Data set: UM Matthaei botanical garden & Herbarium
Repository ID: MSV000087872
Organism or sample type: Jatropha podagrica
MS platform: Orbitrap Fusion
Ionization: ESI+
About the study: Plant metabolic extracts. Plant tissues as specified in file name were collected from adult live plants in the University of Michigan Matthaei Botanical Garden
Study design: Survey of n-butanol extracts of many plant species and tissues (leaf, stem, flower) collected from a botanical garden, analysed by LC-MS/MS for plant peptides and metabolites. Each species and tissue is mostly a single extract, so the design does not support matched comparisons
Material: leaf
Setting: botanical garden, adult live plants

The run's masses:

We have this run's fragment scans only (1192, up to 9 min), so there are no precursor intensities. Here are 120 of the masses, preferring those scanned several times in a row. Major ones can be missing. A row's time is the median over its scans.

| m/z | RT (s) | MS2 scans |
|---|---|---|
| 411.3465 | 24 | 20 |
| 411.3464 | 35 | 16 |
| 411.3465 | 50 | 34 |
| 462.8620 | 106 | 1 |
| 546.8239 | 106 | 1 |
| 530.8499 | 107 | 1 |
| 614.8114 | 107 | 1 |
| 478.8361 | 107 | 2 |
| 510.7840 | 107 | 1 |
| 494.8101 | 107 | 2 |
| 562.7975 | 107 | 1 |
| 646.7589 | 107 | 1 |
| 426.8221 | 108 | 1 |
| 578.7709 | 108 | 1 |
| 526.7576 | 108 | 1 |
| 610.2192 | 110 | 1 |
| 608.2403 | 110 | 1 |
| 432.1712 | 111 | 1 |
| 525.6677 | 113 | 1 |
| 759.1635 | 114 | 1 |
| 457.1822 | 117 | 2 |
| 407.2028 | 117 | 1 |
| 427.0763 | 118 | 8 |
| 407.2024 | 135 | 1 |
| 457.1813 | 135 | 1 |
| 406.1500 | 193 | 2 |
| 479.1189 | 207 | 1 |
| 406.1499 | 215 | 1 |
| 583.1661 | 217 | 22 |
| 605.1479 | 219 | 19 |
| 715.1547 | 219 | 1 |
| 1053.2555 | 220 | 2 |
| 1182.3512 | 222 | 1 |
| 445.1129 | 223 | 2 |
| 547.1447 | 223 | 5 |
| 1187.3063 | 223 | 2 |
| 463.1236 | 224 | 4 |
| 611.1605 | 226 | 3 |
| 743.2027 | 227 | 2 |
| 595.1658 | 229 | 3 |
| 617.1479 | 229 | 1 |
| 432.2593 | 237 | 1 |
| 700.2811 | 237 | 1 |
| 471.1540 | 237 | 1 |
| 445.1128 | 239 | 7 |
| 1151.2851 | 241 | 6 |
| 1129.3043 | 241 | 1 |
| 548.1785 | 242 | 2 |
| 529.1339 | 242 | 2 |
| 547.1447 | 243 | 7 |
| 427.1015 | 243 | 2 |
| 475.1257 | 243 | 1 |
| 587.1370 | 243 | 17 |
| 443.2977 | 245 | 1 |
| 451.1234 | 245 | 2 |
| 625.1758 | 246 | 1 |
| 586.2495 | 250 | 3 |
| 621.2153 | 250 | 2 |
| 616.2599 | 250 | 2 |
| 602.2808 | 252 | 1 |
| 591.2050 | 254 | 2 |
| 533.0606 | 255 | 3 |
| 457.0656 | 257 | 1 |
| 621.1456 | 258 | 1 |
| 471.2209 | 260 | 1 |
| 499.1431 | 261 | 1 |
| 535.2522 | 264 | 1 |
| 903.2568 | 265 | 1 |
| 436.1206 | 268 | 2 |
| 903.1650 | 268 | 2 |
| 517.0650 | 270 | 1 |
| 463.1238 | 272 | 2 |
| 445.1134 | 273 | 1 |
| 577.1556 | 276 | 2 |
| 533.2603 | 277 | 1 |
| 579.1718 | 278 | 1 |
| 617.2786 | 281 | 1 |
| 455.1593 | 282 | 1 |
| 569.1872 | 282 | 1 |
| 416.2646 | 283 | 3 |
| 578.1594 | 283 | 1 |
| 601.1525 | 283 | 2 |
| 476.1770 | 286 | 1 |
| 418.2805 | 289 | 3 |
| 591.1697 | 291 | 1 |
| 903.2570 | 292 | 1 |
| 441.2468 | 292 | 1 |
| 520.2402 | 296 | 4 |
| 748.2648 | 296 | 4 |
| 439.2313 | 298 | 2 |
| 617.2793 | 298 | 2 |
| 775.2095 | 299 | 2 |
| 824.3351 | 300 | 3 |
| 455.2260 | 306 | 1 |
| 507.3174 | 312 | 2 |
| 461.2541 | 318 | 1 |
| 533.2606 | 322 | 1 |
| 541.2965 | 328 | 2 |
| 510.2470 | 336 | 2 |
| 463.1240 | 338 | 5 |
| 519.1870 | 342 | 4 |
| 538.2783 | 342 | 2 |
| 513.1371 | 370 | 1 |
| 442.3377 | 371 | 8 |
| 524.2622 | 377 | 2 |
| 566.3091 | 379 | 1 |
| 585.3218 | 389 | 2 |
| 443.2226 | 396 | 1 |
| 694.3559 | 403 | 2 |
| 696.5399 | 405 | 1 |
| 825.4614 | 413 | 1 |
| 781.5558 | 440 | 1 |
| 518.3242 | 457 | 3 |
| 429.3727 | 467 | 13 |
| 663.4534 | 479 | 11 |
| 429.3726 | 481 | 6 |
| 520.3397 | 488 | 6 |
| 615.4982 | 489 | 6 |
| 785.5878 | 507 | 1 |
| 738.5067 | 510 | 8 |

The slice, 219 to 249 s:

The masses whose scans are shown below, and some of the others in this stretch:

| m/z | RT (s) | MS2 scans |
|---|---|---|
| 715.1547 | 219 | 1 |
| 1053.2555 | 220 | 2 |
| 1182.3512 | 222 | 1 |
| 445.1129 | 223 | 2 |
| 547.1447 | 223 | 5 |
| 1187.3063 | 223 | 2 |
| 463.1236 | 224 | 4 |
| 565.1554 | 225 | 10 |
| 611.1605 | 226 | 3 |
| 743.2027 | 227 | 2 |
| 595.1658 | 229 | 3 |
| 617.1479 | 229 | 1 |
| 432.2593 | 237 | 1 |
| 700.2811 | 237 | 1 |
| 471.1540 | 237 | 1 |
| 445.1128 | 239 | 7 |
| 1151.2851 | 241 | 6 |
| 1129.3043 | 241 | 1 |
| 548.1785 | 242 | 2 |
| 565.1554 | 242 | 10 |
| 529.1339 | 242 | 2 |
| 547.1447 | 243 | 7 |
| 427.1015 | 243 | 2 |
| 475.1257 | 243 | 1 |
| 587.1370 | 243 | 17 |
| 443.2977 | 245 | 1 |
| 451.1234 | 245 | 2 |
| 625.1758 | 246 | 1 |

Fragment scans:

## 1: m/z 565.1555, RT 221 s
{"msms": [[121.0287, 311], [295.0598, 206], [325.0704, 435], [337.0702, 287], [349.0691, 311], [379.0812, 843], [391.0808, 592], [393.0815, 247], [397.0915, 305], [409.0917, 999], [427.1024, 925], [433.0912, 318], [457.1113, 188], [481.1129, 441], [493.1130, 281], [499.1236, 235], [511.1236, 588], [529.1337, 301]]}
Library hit: Isoschaftoside; C26H28O14; [M+H]+; O=c1cc(-c2ccc(O)cc2)oc2c(C3OC(CO)C(O)C(O)C3O)c(O)c(C3OCC(O)C(O)C3O)c(O)c12. Alternative with the same formula: Schaftoside (O=c1cc(-c2ccc(O)cc2)oc2c(C3OCC(O)C(O)C3O)c(O)c(C3OC(CO)C(O)C(O)C3O)c(O)c12).
Fragment ions: 295.0598 C17H11O5+; 325.0704 C18H13O6+; 337.0702 C19H13O6+; 397.0915 C21H17O8+; 427.1024 C22H19O9+; 433.0912 C24H17O8+; 481.1129 C25H21O10+; 493.1130 C26H21O10+; 499.1236 C25H23O11+; 511.1236 C26H23O11+ (loss of 3 H2O); 529.1337 C26H25O12+ (loss of 2 H2O)

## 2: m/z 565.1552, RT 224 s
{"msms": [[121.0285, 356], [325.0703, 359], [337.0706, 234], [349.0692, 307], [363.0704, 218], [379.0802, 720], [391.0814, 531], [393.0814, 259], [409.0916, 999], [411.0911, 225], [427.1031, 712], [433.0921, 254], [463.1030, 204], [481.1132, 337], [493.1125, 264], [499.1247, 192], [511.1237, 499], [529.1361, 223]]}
Ion formula C26H29O14+; adduct and structure open. (p = 1.00). Class: Flavonoids.
Fragment ions: 121.0285 C7H5O2+; 325.0703 C18H13O6+; 337.0706 C19H13O6+; 363.0704 C17H15O9+; 393.0814 C18H17O10+; 427.1031 C22H19O9+; 433.0921 C24H17O8+; 463.1030 C25H19O9+; 481.1132 C25H21O10+; 493.1125 C26H21O10+; 499.1247 C25H23O11+; 511.1237 C26H23O11+ (loss of 3 H2O); 529.1361 C26H25O12+ (loss of 2 H2O)

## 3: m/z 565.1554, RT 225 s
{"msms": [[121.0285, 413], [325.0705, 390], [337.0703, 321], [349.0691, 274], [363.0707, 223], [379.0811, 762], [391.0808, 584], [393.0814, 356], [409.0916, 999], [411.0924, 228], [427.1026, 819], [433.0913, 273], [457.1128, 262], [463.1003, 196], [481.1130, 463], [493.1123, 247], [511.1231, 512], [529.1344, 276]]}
Level 3: C26H28O14 | [M+H]+ | Isoschaftoside or isomer | O=c1cc(-c2ccc(O)cc2)oc2c(C3OC(CO)C(O)C(O)C3O)c(O)c(C3OCC(O)C(O)C3O)c(O)c12 Ambiguous: Schaftoside (O=c1cc(-c2ccc(O)cc2)oc2c(C3OCC(O)C(O)C3O)c(O)c(C3OC(CO)C(O)C(O)C3O)c(O)c12) fits too.
Fragment ions: 325.0705 C18H13O6+; 337.0703 C19H13O6+; 427.1026 C22H19O9+; 433.0913 C24H17O8+; 481.1130 C25H21O10+; 493.1123 C26H21O10+; 511.1231 C26H23O11+ (loss of 3 H2O); 529.1344 C26H25O12+ (loss of 2 H2O)

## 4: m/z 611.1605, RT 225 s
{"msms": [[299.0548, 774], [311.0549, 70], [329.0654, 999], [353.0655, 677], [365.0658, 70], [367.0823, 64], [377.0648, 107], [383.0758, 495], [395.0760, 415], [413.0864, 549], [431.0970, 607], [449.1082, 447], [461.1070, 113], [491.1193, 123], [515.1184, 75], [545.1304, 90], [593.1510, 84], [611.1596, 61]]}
Ion formula C27H31O16+; adduct and structure open. (p = 1.00).
Fragment ions: 299.0548 C16H11O6+; 311.0549 C17H11O6+; 329.0654 C17H13O7+; 353.0655 C19H13O7+; 367.0823 C20H15O7+; 383.0758 C20H15O8+; 413.0864 C21H17O9+; 431.0970 C21H19O10+; 449.1082 C21H21O11+; 461.1070 C22H21O11+; 491.1193 C23H23O12+; 515.1184 C25H23O12+; 545.1304 C26H25O13+; 593.1510 C27H29O15+ (loss of H2O); 611.1596 C27H31O16+ (precursor)

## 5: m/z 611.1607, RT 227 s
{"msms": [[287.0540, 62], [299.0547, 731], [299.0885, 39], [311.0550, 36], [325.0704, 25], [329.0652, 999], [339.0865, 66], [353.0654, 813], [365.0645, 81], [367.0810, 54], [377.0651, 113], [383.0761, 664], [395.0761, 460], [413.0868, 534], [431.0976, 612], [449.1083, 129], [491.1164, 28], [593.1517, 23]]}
Ion formula C27H31O16+; adduct and structure open. (p = 1.00).
Fragment ions: 299.0547 C16H11O6+; 329.0652 C17H13O7+; 339.0865 C19H15O6+; 353.0654 C19H13O7+; 367.0810 C20H15O7+; 383.0761 C20H15O8+; 413.0868 C21H17O9+; 431.0976 C21H19O10+; 449.1083 C21H21O11+

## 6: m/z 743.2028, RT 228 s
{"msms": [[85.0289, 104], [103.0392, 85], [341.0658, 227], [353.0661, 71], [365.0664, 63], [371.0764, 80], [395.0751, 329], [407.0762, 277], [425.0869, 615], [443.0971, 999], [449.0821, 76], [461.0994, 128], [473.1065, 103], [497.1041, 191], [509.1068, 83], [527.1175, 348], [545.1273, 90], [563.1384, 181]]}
Ion formula C32H39O20+; adduct and structure open. (p = 1.00).
Fragment ions: 85.0289 C4H5O2+; 103.0392 C4H7O3+; 341.0658 C18H13O7+; 353.0661 C19H13O7+; 365.0664 C20H13O7+; 371.0764 C19H15O8+; 407.0762 C22H15O8+; 425.0869 C22H17O9+; 443.0971 C22H19O10+; 563.1384 C26H27O14+

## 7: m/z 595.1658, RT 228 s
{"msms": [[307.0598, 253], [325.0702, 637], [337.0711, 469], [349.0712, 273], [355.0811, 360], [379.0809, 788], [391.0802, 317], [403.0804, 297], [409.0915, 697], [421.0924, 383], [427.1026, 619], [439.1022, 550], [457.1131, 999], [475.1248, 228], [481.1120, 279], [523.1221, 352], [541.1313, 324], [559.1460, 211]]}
Neutral formula C27H30O15 ([M+H]+); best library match Vicenin 2, SMILES O=c1cc(-c2ccc(O)cc2)oc2c(C3OC(CO)C(O)C(O)C3O)c(O)c(C3OC(CO)C(O)C(O)C3O)c(O)c12. A positional isomer or stereoisomer could give the same spectrum.
Fragment ions: 307.0598 C18H11O5+; 325.0702 C18H13O6+; 337.0711 C19H13O6+; 355.0811 C19H15O7+; 427.1026 C22H19O9+; 457.1131 C23H21O10+; 481.1120 C25H21O10+; 559.1460 C27H27O13+ (loss of 2 H2O)

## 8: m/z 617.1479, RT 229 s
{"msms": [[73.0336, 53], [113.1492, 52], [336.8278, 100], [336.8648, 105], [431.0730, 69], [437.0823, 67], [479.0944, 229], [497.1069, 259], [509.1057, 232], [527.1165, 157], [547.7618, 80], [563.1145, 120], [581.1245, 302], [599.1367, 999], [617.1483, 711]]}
Comes out with scan 7, and the two masses fit one molecule, C27H30O15, as [M+H]+ there and [M+Na]+ here. Likely Vicenin 2, O=c1cc(-c2ccc(O)cc2)oc2c(C3OC(CO)C(O)C(O)C3O)c(O)c(C3OC(CO)C(O)C(O)C3O)c(O)c12 (C27H30O15, [M+Na]+). (p = 0.81). Class: Flavonoids.
Candidates for C27H30O15 [M+Na]+, with the chance of each: Vicenin 2, O=c1cc(-c2ccc(O)cc2)oc2c(C3OC(CO)C(O)C(O)C3O)c(O)c(C3OC(CO)C(O)C(O)C3O)c(O)c12: 0.81; O=c1c(-c2ccc(O)cc2)coc2c(C3OC(CO)C(O)C(O)C3O)c(O)c(C3OC(CO)C(O)C(O)C3O)c(O)c12: 0.04; not listed: 0.15
Fragment ions: 479.0944 C23H20NaO10+; 509.1057 C24H22NaO11+; 527.1165 C24H24NaO12+ (loss of C3H6O3); 599.1367 C27H28NaO14+ (loss of H2O); 617.1483 C27H30NaO15+ (precursor)

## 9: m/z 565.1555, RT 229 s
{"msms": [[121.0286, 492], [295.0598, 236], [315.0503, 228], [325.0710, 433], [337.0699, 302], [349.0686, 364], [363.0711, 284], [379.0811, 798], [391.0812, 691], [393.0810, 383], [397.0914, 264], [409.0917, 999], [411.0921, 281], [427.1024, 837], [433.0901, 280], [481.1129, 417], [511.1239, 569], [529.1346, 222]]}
[M+H]+ of C26H28O14. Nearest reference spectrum Isoschaftoside, O=c1cc(-c2ccc(O)cc2)oc2c(C3OC(CO)C(O)C(O)C3O)c(O)c(C3OCC(O)C(O)C3O)c(O)c12; the fit is partial, so an isomer is as likely. Ambiguous: Schaftoside (O=c1cc(-c2ccc(O)cc2)oc2c(C3OCC(O)C(O)C3O)c(O)c(C3OC(CO)C(O)C(O)C3O)c(O)c12) fits too.
Fragment ions: 295.0598 C17H11O5+; 325.0710 C18H13O6+; 397.0914 C21H17O8+; 427.1024 C22H19O9+; 481.1129 C25H21O10+; 511.1239 C26H23O11+ (loss of 3 H2O); 529.1346 C26H25O12+ (loss of 2 H2O)

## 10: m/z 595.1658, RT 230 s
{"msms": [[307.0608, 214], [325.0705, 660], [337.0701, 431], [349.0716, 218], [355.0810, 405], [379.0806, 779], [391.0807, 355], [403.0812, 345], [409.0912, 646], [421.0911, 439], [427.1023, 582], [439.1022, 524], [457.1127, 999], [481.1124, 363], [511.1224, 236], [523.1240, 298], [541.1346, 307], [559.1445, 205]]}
Level 2: Vicenin 2 | C27H30O15 | [M+H]+ | O=c1cc(-c2ccc(O)cc2)oc2c(C3OC(CO)C(O)C(O)C3O)c(O)c(C3OC(CO)C(O)C(O)C3O)c(O)c12 No standard was run, so an isomer is possible.
Fragment ions: 307.0608 C18H11O5+; 325.0705 C18H13O6+; 337.0701 C19H13O6+; 355.0810 C19H15O7+; 427.1023 C22H19O9+; 457.1127 C23H21O10+; 481.1124 C25H21O10+; 511.1224 C26H23O11+; 523.1240 C27H23O11+; 541.1346 C27H25O12+ (loss of 3 H2O); 559.1445 C27H27O13+ (loss of 2 H2O)

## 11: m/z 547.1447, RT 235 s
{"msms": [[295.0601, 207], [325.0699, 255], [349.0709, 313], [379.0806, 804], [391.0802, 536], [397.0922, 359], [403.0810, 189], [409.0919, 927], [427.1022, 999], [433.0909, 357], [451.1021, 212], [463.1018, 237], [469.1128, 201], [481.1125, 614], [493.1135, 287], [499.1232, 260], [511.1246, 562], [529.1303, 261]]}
Ion formula C26H27O13+; adduct and structure open. (p = 1.00).
Fragment ions: 295.0601 C17H11O5+; 325.0699 C18H13O6+; 349.0709 C20H13O6+; 379.0806 C21H15O7+; 397.0922 C21H17O8+; 403.0810 C23H15O7+; 409.0919 C22H17O8+; 427.1022 C22H19O9+; 433.0909 C24H17O8+; 451.1021 C24H19O9+; 463.1018 C25H19O9+; 469.1128 C24H21O10+ (loss of C2H6O3); 481.1125 C25H21O10+; 493.1135 C26H21O10+ (loss of 3 H2O); 499.1232 C25H23O11+ (loss of CH4O2); 511.1246 C26H23O11+ (loss of 2 H2O)

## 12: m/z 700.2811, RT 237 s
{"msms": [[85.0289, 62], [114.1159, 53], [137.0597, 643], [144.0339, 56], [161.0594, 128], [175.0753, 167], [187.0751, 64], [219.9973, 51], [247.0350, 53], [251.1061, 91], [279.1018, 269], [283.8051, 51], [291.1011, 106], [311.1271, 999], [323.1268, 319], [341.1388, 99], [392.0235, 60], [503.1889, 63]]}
Tentatively COc1cc(C2Oc3c(OC)cc(C=CCOC4OC(CO)C(O)C(O)C4O)cc3C2CO)ccc1OC1OC(CO)C(O)C(O)C1O or a related isomer (C32H42O16, [M+NH4]+). (p = 0.53).
Fragment ions: 85.0289 C4H5O2+; 137.0597 C8H9O2+; 161.0594 C10H9O2+; 175.0753 C11H11O2+; 187.0751 C12H11O2+; 251.1061 C17H15O2+; 279.1018 C18H15O3+; 291.1011 C19H15O3+; 311.1271 C19H19O4+; 341.1388 C20H21O5+

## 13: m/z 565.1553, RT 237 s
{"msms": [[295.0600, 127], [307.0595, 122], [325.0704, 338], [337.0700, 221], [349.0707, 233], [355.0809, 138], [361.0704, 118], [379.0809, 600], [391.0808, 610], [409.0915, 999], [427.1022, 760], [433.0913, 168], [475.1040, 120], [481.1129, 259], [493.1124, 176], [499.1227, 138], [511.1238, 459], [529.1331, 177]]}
Putatively Isoschaftoside (C26H28O14, [M+H]+): O=c1cc(-c2ccc(O)cc2)oc2c(C3OC(CO)C(O)C(O)C3O)c(O)c(C3OCC(O)C(O)C3O)c(O)c12 Could also be Schaftoside (O=c1cc(-c2ccc(O)cc2)oc2c(C3OCC(O)C(O)C3O)c(O)c(C3OC(CO)C(O)C(O)C3O)c(O)c12).
Fragment ions: 295.0600 C17H11O5+; 307.0595 C18H11O5+; 325.0704 C18H13O6+; 337.0700 C19H13O6+; 355.0809 C19H15O7+; 427.1022 C22H19O9+; 433.0913 C24H17O8+; 475.1040 C26H19O9+; 481.1129 C25H21O10+; 493.1124 C26H21O10+; 499.1227 C25H23O11+; 511.1238 C26H23O11+ (loss of 3 H2O); 529.1331 C26H25O12+ (loss of 2 H2O)

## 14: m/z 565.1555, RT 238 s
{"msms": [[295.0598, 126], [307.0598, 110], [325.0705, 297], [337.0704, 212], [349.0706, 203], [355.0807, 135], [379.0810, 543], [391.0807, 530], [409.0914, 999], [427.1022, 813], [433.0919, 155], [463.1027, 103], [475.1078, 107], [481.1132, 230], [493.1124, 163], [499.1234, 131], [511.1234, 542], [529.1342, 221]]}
Putatively Isoschaftoside (C26H28O14, [M+H]+): OCC1OC(c2c(O)c(C3OCC(O)C(O)C3O)c(O)c3c(=O)cc(-c4ccc(O)cc4)oc23)C(O)C(O)C1O Ambiguous: Schaftoside (O=c1cc(-c2ccc(O)cc2)oc2c(C3OCC(O)C(O)C3O)c(O)c(C3OC(CO)C(O)C(O)C3O)c(O)c12) fits too.
Fragment ions: 295.0598 C17H11O5+; 307.0598 C18H11O5+; 325.0705 C18H13O6+; 337.0704 C19H13O6+; 355.0807 C19H15O7+; 427.1022 C22H19O9+; 433.0919 C24H17O8+; 463.1027 C25H19O9+; 475.1078 C19H23O14+ (loss of C7H6); 481.1132 C25H21O10+; 493.1124 C26H21O10+; 499.1234 C25H23O11+; 511.1234 C26H23O11+ (loss of 3 H2O); 529.1342 C26H25O12+ (loss of 2 H2O)

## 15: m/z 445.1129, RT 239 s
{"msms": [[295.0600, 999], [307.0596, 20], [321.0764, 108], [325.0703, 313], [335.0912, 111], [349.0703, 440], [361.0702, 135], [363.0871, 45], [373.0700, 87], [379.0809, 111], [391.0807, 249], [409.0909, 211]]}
Ion formula C22H21O10+; adduct and structure open. (p = 0.99).
Fragment ions: 295.0600 C17H11O5+; 321.0764 C19H13O5+; 325.0703 C18H13O6+; 335.0912 C20H15O5+; 349.0703 C20H13O6+; 361.0702 C21H13O6+; 363.0871 C21H15O6+; 373.0700 C22H13O6+; 379.0809 C21H15O7+; 391.0807 C22H15O7+ (loss of 3 H2O)

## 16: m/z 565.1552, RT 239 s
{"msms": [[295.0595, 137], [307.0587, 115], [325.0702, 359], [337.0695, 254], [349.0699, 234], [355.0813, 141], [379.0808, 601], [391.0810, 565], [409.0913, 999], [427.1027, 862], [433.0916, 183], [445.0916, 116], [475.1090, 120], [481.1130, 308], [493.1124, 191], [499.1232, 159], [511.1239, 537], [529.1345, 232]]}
Neutral formula C26H28O14 ([M+H]+); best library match Isoschaftoside, SMILES O=c1cc(-c2ccc(O)cc2)oc2c(C3OC(CO)C(O)C(O)C3O)c(O)c(C3OCC(O)C(O)C3O)c(O)c12. Ambiguous: Schaftoside (O=c1cc(-c2ccc(O)cc2)oc2c(C3OCC(O)C(O)C3O)c(O)c(C3OC(CO)C(O)C(O)C3O)c(O)c12) fits too.
Fragment ions: 295.0595 C17H11O5+; 325.0702 C18H13O6+; 355.0813 C19H15O7+; 427.1027 C22H19O9+; 433.0916 C24H17O8+; 445.0916 C25H17O8+; 475.1090 C19H23O14+ (loss of C7H6); 481.1130 C25H21O10+; 493.1124 C26H21O10+; 499.1232 C25H23O11+; 511.1239 C26H23O11+ (loss of 3 H2O); 529.1345 C26H25O12+ (loss of 2 H2O)

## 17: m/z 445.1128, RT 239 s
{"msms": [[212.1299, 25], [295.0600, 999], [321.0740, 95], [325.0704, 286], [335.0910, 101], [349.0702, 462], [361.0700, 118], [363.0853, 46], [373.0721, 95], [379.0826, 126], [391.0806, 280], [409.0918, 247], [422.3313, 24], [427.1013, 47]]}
Ion formula C22H21O10+; adduct and structure open. (p = 0.99).
Fragment ions: 295.0600 C17H11O5+; 325.0704 C18H13O6+; 335.0910 C20H15O5+; 349.0702 C20H13O6+; 361.0700 C21H13O6+; 373.0721 C22H13O6+; 379.0826 C21H15O7+; 391.0806 C22H15O7+ (loss of 3 H2O); 409.0918 C22H17O8+ (loss of 2 H2O)

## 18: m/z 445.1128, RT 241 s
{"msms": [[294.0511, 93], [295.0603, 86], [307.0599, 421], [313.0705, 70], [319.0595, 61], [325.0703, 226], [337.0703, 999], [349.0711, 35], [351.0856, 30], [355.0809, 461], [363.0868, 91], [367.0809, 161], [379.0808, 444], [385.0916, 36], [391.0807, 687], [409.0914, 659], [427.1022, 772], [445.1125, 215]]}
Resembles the [M+H]+ spectrum of Scoparin (COc1cc(-c2cc(=O)c3c(O)cc(O)c(C4OC(CO)C(O)C(O)C4O)c3o2)ccc1O, m/z 463.1235); the precursor differs by -H2O. That gives C22H21O10+. The formula is firmer than the structure.
Fragment ions: 295.0603 C17H11O5+; 307.0599 C18H11O5+; 313.0705 C17H13O6+; 325.0703 C18H13O6+; 337.0703 C19H13O6+; 349.0711 C20H13O6+; 355.0809 C19H15O7+ (loss of C3H6O3); 363.0868 C21H15O6+; 367.0809 C20H15O7+ (loss of C2H6O3); 379.0808 C21H15O7+; 385.0916 C20H17O8+ (loss of C2H4O2); 391.0807 C22H15O7+ (loss of 3 H2O); 409.0914 C22H17O8+ (loss of 2 H2O); 427.1022 C22H19O9+ (loss of H2O); 445.1125 C22H21O10+ (precursor)

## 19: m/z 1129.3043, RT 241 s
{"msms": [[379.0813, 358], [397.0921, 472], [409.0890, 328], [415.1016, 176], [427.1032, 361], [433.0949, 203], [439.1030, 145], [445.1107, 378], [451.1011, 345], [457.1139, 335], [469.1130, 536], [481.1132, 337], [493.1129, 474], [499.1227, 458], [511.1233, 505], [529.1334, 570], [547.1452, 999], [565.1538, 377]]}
Ion formula C52H57O28+; adduct and structure open. (p = 1.00).
Fragment ions: 379.0813 C21H15O7+; 397.0921 C21H17O8+; 415.1016 C21H19O9+; 427.1032 C22H19O9+; 439.1030 C23H19O9+; 457.1139 C23H21O10+; 469.1130 C24H21O10+; 481.1132 C25H21O10+; 493.1129 C26H21O10+; 499.1227 C25H23O11+; 511.1233 C26H23O11+

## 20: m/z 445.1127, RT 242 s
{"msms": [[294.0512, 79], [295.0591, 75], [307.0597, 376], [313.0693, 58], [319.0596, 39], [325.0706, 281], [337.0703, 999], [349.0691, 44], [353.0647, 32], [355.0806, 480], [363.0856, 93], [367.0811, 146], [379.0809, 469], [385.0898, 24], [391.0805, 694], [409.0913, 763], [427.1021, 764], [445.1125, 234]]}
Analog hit: Scoparin | COc1cc(-c2cc(=O)c3c(O)cc(O)c(C4OC(CO)C(O)C(O)C4O)c3o2)ccc1O | [M+H]+ | delta -18.0106 | -H2O. That gives C22H21O10+. The formula is firmer than the structure.
Fragment ions: 307.0597 C18H11O5+; 325.0706 C18H13O6+; 337.0703 C19H13O6+; 355.0806 C19H15O7+ (loss of C3H6O3); 367.0811 C20H15O7+ (loss of C2H6O3); 379.0809 C21H15O7+; 391.0805 C22H15O7+ (loss of 3 H2O); 409.0913 C22H17O8+ (loss of 2 H2O); 427.1021 C22H19O9+ (loss of H2O); 445.1125 C22H21O10+ (precursor)

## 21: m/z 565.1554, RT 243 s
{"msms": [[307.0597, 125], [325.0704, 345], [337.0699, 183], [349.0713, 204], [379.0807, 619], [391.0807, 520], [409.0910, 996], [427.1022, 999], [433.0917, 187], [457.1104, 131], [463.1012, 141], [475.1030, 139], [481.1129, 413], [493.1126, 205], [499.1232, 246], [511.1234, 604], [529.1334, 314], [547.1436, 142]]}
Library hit: Isoschaftoside; C26H28O14; [M+H]+; OC1C(c2c(O)c(C3OCC(O)C(O)C3O)c(O)c3c(=O)cc(-c4ccc(O)cc4)oc23)OC(CO)C(O)C1O. Could also be Schaftoside (O=c1cc(-c2ccc(O)cc2)oc2c(C3OCC(O)C(O)C3O)c(O)c(C3OC(CO)C(O)C(O)C3O)c(O)c12).
Fragment ions: 307.0597 C18H11O5+; 325.0704 C18H13O6+; 337.0699 C19H13O6+; 427.1022 C22H19O9+; 433.0917 C24H17O8+; 475.1030 C26H19O9+; 481.1129 C25H21O10+; 493.1126 C26H21O10+; 499.1232 C25H23O11+; 511.1234 C26H23O11+ (loss of 3 H2O); 529.1334 C26H25O12+ (loss of 2 H2O)

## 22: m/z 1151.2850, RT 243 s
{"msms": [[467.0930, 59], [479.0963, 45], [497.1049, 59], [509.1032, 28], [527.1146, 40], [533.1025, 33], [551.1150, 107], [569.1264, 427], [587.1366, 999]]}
Ion formula C52H56NaO28+; adduct and structure open. Much of the strong signal is not assigned to this ion.

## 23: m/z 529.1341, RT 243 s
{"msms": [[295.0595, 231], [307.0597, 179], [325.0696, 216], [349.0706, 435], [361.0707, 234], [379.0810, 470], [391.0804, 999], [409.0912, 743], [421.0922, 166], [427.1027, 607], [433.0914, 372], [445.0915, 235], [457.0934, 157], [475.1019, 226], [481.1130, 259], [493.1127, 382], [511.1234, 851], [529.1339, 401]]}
Ion formula C26H25O12+; adduct and structure open. (p = 0.93).
Fragment ions: 295.0595 C17H11O5+; 307.0597 C18H11O5+; 349.0706 C20H13O6+; 361.0707 C21H13O6+; 379.0810 C21H15O7+; 391.0804 C22H15O7+; 409.0912 C22H17O8+; 421.0922 C23H17O8+; 427.1027 C22H19O9+; 433.0914 C24H17O8+; 445.0915 C25H17O8+; 457.0934 C26H17O8+; 475.1019 C26H19O9+ (loss of 3 H2O); 481.1130 C25H21O10+ (loss of CH4O2); 493.1127 C26H21O10+ (loss of 2 H2O); 511.1234 C26H23O11+ (loss of H2O); 529.1339 C26H25O12+ (precursor)

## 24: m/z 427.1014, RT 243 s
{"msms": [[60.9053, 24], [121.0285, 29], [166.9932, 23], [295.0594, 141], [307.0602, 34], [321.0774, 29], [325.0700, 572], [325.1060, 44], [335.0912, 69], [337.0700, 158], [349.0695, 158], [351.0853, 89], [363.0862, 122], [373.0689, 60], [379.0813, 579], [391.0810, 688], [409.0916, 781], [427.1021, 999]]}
Ion formula C22H19O9+; adduct and structure open. Possibly formed in the source. (p = 1.00).
Fragment ions: 295.0594 C17H11O5+; 307.0602 C18H11O5+; 325.0700 C18H13O6+; 335.0912 C20H15O5+ (loss of C2H4O4); 337.0700 C19H13O6+ (loss of C3H6O3); 363.0862 C21H15O6+ (loss of CH2O2 + H2O); 379.0813 C21H15O7+ (loss of CH4O2); 391.0810 C22H15O7+ (loss of 2 H2O); 409.0916 C22H17O8+ (loss of H2O); 427.1021 C22H19O9+ (precursor)

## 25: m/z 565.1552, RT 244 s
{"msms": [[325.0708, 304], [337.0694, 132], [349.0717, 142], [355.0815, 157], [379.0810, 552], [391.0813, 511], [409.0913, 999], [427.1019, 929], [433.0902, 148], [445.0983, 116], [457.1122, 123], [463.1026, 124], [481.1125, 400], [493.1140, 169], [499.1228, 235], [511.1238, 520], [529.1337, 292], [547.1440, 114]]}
C26H28O14, seen as [M+H]+. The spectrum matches Isoschaftoside, O=c1cc(-c2ccc(O)cc2)oc2c(C3OC(CO)C(O)C(O)C3O)c(O)c(C3OCC(O)C(O)C3O)c(O)c12 (MSI level 2). The spectrum does not separate it from Schaftoside (O=c1cc(-c2ccc(O)cc2)oc2c(C3OCC(O)C(O)C3O)c(O)c(C3OC(CO)C(O)C(O)C3O)c(O)c12).
Fragment ions: 325.0708 C18H13O6+; 355.0815 C19H15O7+; 427.1019 C22H19O9+; 445.0983 C18H21O13+; 457.1122 C23H21O10+; 463.1026 C25H19O9+; 481.1125 C25H21O10+; 493.1140 C26H21O10+; 499.1228 C25H23O11+; 511.1238 C26H23O11+ (loss of 3 H2O); 529.1337 C26H25O12+ (loss of 2 H2O)

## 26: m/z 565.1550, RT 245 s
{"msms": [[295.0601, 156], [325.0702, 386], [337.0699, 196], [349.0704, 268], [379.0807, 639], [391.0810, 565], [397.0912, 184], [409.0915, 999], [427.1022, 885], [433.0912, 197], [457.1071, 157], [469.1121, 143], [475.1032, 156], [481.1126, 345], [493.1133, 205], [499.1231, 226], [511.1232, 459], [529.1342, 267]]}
Putatively Isoschaftoside (C26H28O14, [M+H]+): O=c1cc(-c2ccc(O)cc2)oc2c(C3OC(CO)C(O)C(O)C3O)c(O)c(C3OCC(O)C(O)C3O)c(O)c12 The isomer Schaftoside (O=c1cc(-c2ccc(O)cc2)oc2c(C3OCC(O)C(O)C3O)c(O)c(C3OC(CO)C(O)C(O)C3O)c(O)c12) fits about as well.
Fragment ions: 295.0601 C17H11O5+; 325.0702 C18H13O6+; 337.0699 C19H13O6+; 397.0912 C21H17O8+; 427.1022 C22H19O9+; 433.0912 C24H17O8+; 469.1121 C24H21O10+; 475.1032 C26H19O9+; 481.1126 C25H21O10+; 493.1133 C26H21O10+; 499.1231 C25H23O11+; 511.1232 C26H23O11+ (loss of 3 H2O); 529.1342 C26H25O12+ (loss of 2 H2O)

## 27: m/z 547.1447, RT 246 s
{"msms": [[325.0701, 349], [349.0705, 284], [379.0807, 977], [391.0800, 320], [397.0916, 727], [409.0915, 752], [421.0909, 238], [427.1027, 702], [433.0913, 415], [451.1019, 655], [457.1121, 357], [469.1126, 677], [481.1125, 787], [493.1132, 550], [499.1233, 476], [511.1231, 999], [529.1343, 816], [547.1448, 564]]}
Ion formula C26H27O13+; adduct and structure open. (p = 1.00). Class: Flavonoids.
Fragment ions: 325.0701 C18H13O6+; 349.0705 C20H13O6+; 379.0807 C21H15O7+; 397.0916 C21H17O8+; 409.0915 C22H17O8+; 421.0909 C23H17O8+; 427.1027 C22H19O9+; 433.0913 C24H17O8+; 451.1019 C24H19O9+; 457.1121 C23H21O10+ (loss of C3H6O3); 469.1126 C24H21O10+ (loss of C2H6O3); 481.1125 C25H21O10+; 493.1132 C26H21O10+ (loss of 3 H2O); 499.1233 C25H23O11+ (loss of CH4O2); 511.1231 C26H23O11+ (loss of 2 H2O); 529.1343 C26H25O12+ (loss of H2O); 547.1448 C26H27O13+ (precursor)

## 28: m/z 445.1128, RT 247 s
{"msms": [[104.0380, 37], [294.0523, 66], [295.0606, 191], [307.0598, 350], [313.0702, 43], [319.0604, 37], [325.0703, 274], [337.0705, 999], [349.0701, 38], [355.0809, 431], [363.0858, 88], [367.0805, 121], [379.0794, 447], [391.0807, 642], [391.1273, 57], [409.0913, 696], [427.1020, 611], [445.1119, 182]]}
Ion formula C22H21O10+; adduct and structure open. Possibly formed in the source. (p = 0.99).
Fragment ions: 295.0606 C17H11O5+; 307.0598 C18H11O5+; 313.0702 C17H13O6+; 325.0703 C18H13O6+; 337.0705 C19H13O6+; 355.0809 C19H15O7+ (loss of C3H6O3); 363.0858 C21H15O6+; 367.0805 C20H15O7+ (loss of C2H6O3); 391.0807 C22H15O7+ (loss of 3 H2O); 409.0913 C22H17O8+ (loss of 2 H2O); 427.1020 C22H19O9+ (loss of H2O); 445.1119 C22H21O10+ (precursor)

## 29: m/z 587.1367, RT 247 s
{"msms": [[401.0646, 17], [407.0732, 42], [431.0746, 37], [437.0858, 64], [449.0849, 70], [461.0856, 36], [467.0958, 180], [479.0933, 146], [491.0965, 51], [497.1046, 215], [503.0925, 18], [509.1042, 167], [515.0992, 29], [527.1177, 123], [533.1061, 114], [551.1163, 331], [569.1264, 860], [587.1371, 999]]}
Formula C26H28O14, ion [M+Na]+. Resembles Schaftoside (O=c1cc(-c2ccc(O)cc2)oc2c(C3OCC(O)C(O)C3O)c(O)c(C3OC(CO)C(O)C(O)C3O)c(O)c12) but not peak for peak; possibly an isomer. The spectrum does not separate it from Isoschaftoside (O=c1cc(-c2ccc(O)cc2)oc2c(C3OC(CO)C(O)C(O)C3O)c(O)c(C3OCC(O)C(O)C3O)c(O)c12).
Fragment ions: 407.0732 C20H16NaO8+; 449.0849 C22H18NaO9+; 467.0958 C22H20NaO10+; 497.1046 C23H22NaO11+ (loss of C3H6O3); 527.1177 C24H24NaO12+ (loss of C2H4O2); 569.1264 C26H26NaO13+ (loss of H2O); 587.1371 C26H28NaO14+ (precursor)

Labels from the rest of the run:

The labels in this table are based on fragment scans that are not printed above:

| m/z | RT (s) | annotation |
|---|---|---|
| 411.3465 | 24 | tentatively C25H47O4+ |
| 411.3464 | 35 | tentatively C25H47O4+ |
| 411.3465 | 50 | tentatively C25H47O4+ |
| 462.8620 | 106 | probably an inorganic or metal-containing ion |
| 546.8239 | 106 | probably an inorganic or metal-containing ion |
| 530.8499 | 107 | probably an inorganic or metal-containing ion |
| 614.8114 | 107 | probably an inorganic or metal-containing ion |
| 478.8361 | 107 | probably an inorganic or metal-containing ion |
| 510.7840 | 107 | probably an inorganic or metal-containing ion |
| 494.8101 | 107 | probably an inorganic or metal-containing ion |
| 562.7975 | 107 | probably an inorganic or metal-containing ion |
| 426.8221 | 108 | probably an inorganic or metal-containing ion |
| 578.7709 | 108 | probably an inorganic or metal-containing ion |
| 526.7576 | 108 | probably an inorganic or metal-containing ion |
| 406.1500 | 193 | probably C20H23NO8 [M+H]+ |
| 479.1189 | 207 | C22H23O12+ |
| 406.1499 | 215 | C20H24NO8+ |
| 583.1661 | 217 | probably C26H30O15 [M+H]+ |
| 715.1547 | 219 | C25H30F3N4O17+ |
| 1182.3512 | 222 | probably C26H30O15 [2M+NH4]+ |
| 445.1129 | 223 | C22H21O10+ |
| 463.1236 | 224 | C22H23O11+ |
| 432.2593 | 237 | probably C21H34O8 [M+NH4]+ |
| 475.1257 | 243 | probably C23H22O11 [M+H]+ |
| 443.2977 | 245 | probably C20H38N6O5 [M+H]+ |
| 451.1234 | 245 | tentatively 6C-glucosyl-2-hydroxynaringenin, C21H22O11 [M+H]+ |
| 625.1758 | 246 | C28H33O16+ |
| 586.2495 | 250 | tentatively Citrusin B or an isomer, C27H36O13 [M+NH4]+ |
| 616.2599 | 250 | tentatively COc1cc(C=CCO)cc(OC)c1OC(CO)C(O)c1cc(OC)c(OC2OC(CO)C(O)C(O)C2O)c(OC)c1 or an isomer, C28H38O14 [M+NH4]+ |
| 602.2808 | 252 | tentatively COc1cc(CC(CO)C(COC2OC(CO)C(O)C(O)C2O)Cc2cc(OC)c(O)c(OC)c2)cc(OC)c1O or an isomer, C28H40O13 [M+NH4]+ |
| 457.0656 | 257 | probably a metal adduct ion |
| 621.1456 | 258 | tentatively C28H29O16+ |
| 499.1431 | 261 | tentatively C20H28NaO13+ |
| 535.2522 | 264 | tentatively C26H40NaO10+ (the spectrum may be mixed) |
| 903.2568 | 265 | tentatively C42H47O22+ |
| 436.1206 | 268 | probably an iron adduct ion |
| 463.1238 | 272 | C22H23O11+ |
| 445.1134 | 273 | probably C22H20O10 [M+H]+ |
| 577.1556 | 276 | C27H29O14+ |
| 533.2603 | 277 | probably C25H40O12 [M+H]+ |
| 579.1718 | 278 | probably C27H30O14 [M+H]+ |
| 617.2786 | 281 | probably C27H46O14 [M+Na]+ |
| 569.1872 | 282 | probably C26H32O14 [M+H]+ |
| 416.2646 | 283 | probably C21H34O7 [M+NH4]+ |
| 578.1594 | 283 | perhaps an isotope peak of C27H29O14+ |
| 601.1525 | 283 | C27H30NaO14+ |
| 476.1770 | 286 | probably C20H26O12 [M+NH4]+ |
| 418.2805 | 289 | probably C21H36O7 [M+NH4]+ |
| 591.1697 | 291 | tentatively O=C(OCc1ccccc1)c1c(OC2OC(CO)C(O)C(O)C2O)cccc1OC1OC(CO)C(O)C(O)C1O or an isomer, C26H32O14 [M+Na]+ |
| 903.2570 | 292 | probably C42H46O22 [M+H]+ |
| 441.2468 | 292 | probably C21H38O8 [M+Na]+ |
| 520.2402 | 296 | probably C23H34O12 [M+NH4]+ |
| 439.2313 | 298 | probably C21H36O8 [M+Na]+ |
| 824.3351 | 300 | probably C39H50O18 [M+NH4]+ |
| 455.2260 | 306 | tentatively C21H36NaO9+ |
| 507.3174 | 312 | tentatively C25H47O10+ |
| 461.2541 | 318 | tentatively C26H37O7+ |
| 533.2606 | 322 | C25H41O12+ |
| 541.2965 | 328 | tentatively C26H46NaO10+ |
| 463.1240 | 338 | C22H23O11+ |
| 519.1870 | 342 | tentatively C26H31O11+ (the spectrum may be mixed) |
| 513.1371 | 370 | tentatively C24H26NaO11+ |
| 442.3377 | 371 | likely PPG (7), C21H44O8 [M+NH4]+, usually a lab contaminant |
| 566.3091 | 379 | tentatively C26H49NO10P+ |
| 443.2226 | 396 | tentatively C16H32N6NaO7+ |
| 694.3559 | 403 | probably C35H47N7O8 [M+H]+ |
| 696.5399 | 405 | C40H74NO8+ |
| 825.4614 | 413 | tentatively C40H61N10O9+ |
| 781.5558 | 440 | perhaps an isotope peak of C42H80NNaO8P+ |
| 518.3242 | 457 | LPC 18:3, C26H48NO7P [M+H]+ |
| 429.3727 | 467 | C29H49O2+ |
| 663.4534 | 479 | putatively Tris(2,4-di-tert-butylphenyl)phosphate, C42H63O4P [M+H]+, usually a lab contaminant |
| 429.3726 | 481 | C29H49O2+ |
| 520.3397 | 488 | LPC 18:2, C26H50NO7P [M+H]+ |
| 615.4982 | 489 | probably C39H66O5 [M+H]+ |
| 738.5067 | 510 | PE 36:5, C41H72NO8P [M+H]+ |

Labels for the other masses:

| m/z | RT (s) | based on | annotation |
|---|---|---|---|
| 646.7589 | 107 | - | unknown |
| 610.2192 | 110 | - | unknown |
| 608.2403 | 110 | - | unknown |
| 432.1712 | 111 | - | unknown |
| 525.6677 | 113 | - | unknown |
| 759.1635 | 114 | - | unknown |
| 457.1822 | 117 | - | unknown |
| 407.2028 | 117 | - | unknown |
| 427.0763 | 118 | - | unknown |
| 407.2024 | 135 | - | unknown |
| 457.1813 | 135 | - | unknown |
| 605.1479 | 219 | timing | probably [M+Na]+ of the molecule that gives 583.1661 (C26H30O15) |
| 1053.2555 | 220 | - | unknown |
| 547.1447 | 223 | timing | probably [M+H-2H2O]+ of the molecule that gives 1182.3512 (C26H30O15) |
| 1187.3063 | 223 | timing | probably [2M+Na]+ of the molecule that gives 1182.3512 (C26H30O15) |
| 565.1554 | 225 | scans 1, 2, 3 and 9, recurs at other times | putatively Isoschaftoside or an isomer, C26H28O14 [M+H]+ (perhaps background, or a peak's tail) |
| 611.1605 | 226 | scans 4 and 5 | C27H31O16+ |
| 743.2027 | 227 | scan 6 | C32H39O20+ |
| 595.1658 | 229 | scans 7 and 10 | putatively Vicenin 2, C27H30O15 [M+H]+ |
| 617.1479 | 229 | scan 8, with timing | probably [M+Na]+ of the molecule that gives 595.1658 (putatively Vicenin 2) |
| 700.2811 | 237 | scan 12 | tentatively COc1cc(C2Oc3c(OC)cc(C=CCOC4OC(CO)C(O)C(O)C4O)cc3C2CO)ccc1OC1OC(CO)C(O)C(O)C1O or an isomer, C32H42O16 [M+NH4]+ |
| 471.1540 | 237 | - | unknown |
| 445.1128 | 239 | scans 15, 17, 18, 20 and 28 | C22H21O10+ |
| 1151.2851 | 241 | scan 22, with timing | probably [2M+Na]+ of the molecule that gives 587.1370 (tentatively Schaftoside or an isomer) |
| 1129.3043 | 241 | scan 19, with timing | probably [2M+H]+ of the molecule that gives 587.1370 (tentatively Schaftoside or an isomer) |
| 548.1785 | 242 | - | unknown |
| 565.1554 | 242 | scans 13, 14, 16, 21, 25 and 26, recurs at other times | putatively Isoschaftoside or an isomer, C26H28O14 [M+H]+ (perhaps background, or a peak's tail) |
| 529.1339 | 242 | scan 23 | C26H25O12+ |
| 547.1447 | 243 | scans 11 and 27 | C26H27O13+ |
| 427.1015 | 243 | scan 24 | C22H19O9+ |
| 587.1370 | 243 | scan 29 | tentatively Schaftoside or an isomer, C26H28O14 [M+Na]+ |
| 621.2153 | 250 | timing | probably [M+Na]+ of the molecule that gives 616.2599 (C28H38O14) |
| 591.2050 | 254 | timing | probably [M+Na]+ of the molecule that gives 586.2495 (tentatively Citrusin B or an isomer) |
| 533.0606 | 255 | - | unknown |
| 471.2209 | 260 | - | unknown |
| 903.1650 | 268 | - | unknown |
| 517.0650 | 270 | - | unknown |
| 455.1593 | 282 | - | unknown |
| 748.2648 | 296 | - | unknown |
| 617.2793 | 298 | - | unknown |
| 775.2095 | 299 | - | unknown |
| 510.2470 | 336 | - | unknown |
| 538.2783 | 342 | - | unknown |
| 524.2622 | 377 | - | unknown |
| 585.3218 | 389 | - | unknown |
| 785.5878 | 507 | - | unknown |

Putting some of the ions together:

- At 217 s, 2 masses probably come from one molecule, C26H30O15: 583.1661 [M+H]+ and 605.1479 [M+Na]+.
- At 222 s, 3 masses probably come from one molecule, C26H30O15: 1182.3512 [2M+NH4]+, 547.1447 [M+H-2H2O]+ and 1187.3063 [2M+Na]+.
- At 229 s, 2 masses probably come from one molecule, putatively Vicenin 2 (C27H30O15): 595.1658 [M+H]+ and 617.1479 [M+Na]+.
- At 243 s, 3 masses probably come from one molecule, tentatively Schaftoside or an isomer (C26H28O14): 587.1370 [M+Na]+, 1129.3043 [2M+H]+ and 1151.2851 [2M+Na]+.
- At 250 s, 2 masses probably come from one molecule, tentatively Citrusin B or an isomer (C27H36O13): 586.2495 [M+NH4]+ and 591.2050 [M+Na]+.
- At 250 s, 2 masses probably come from one molecule, tentatively COc1cc(C=CCO)cc(OC)c1OC(CO)C(O)c1cc(OC)c(OC2OC(CO)C(O)C(O)C2O)c(OC)c1 or an isomer (C28H38O14): 616.2599 [M+NH4]+ and 621.2153 [M+Na]+.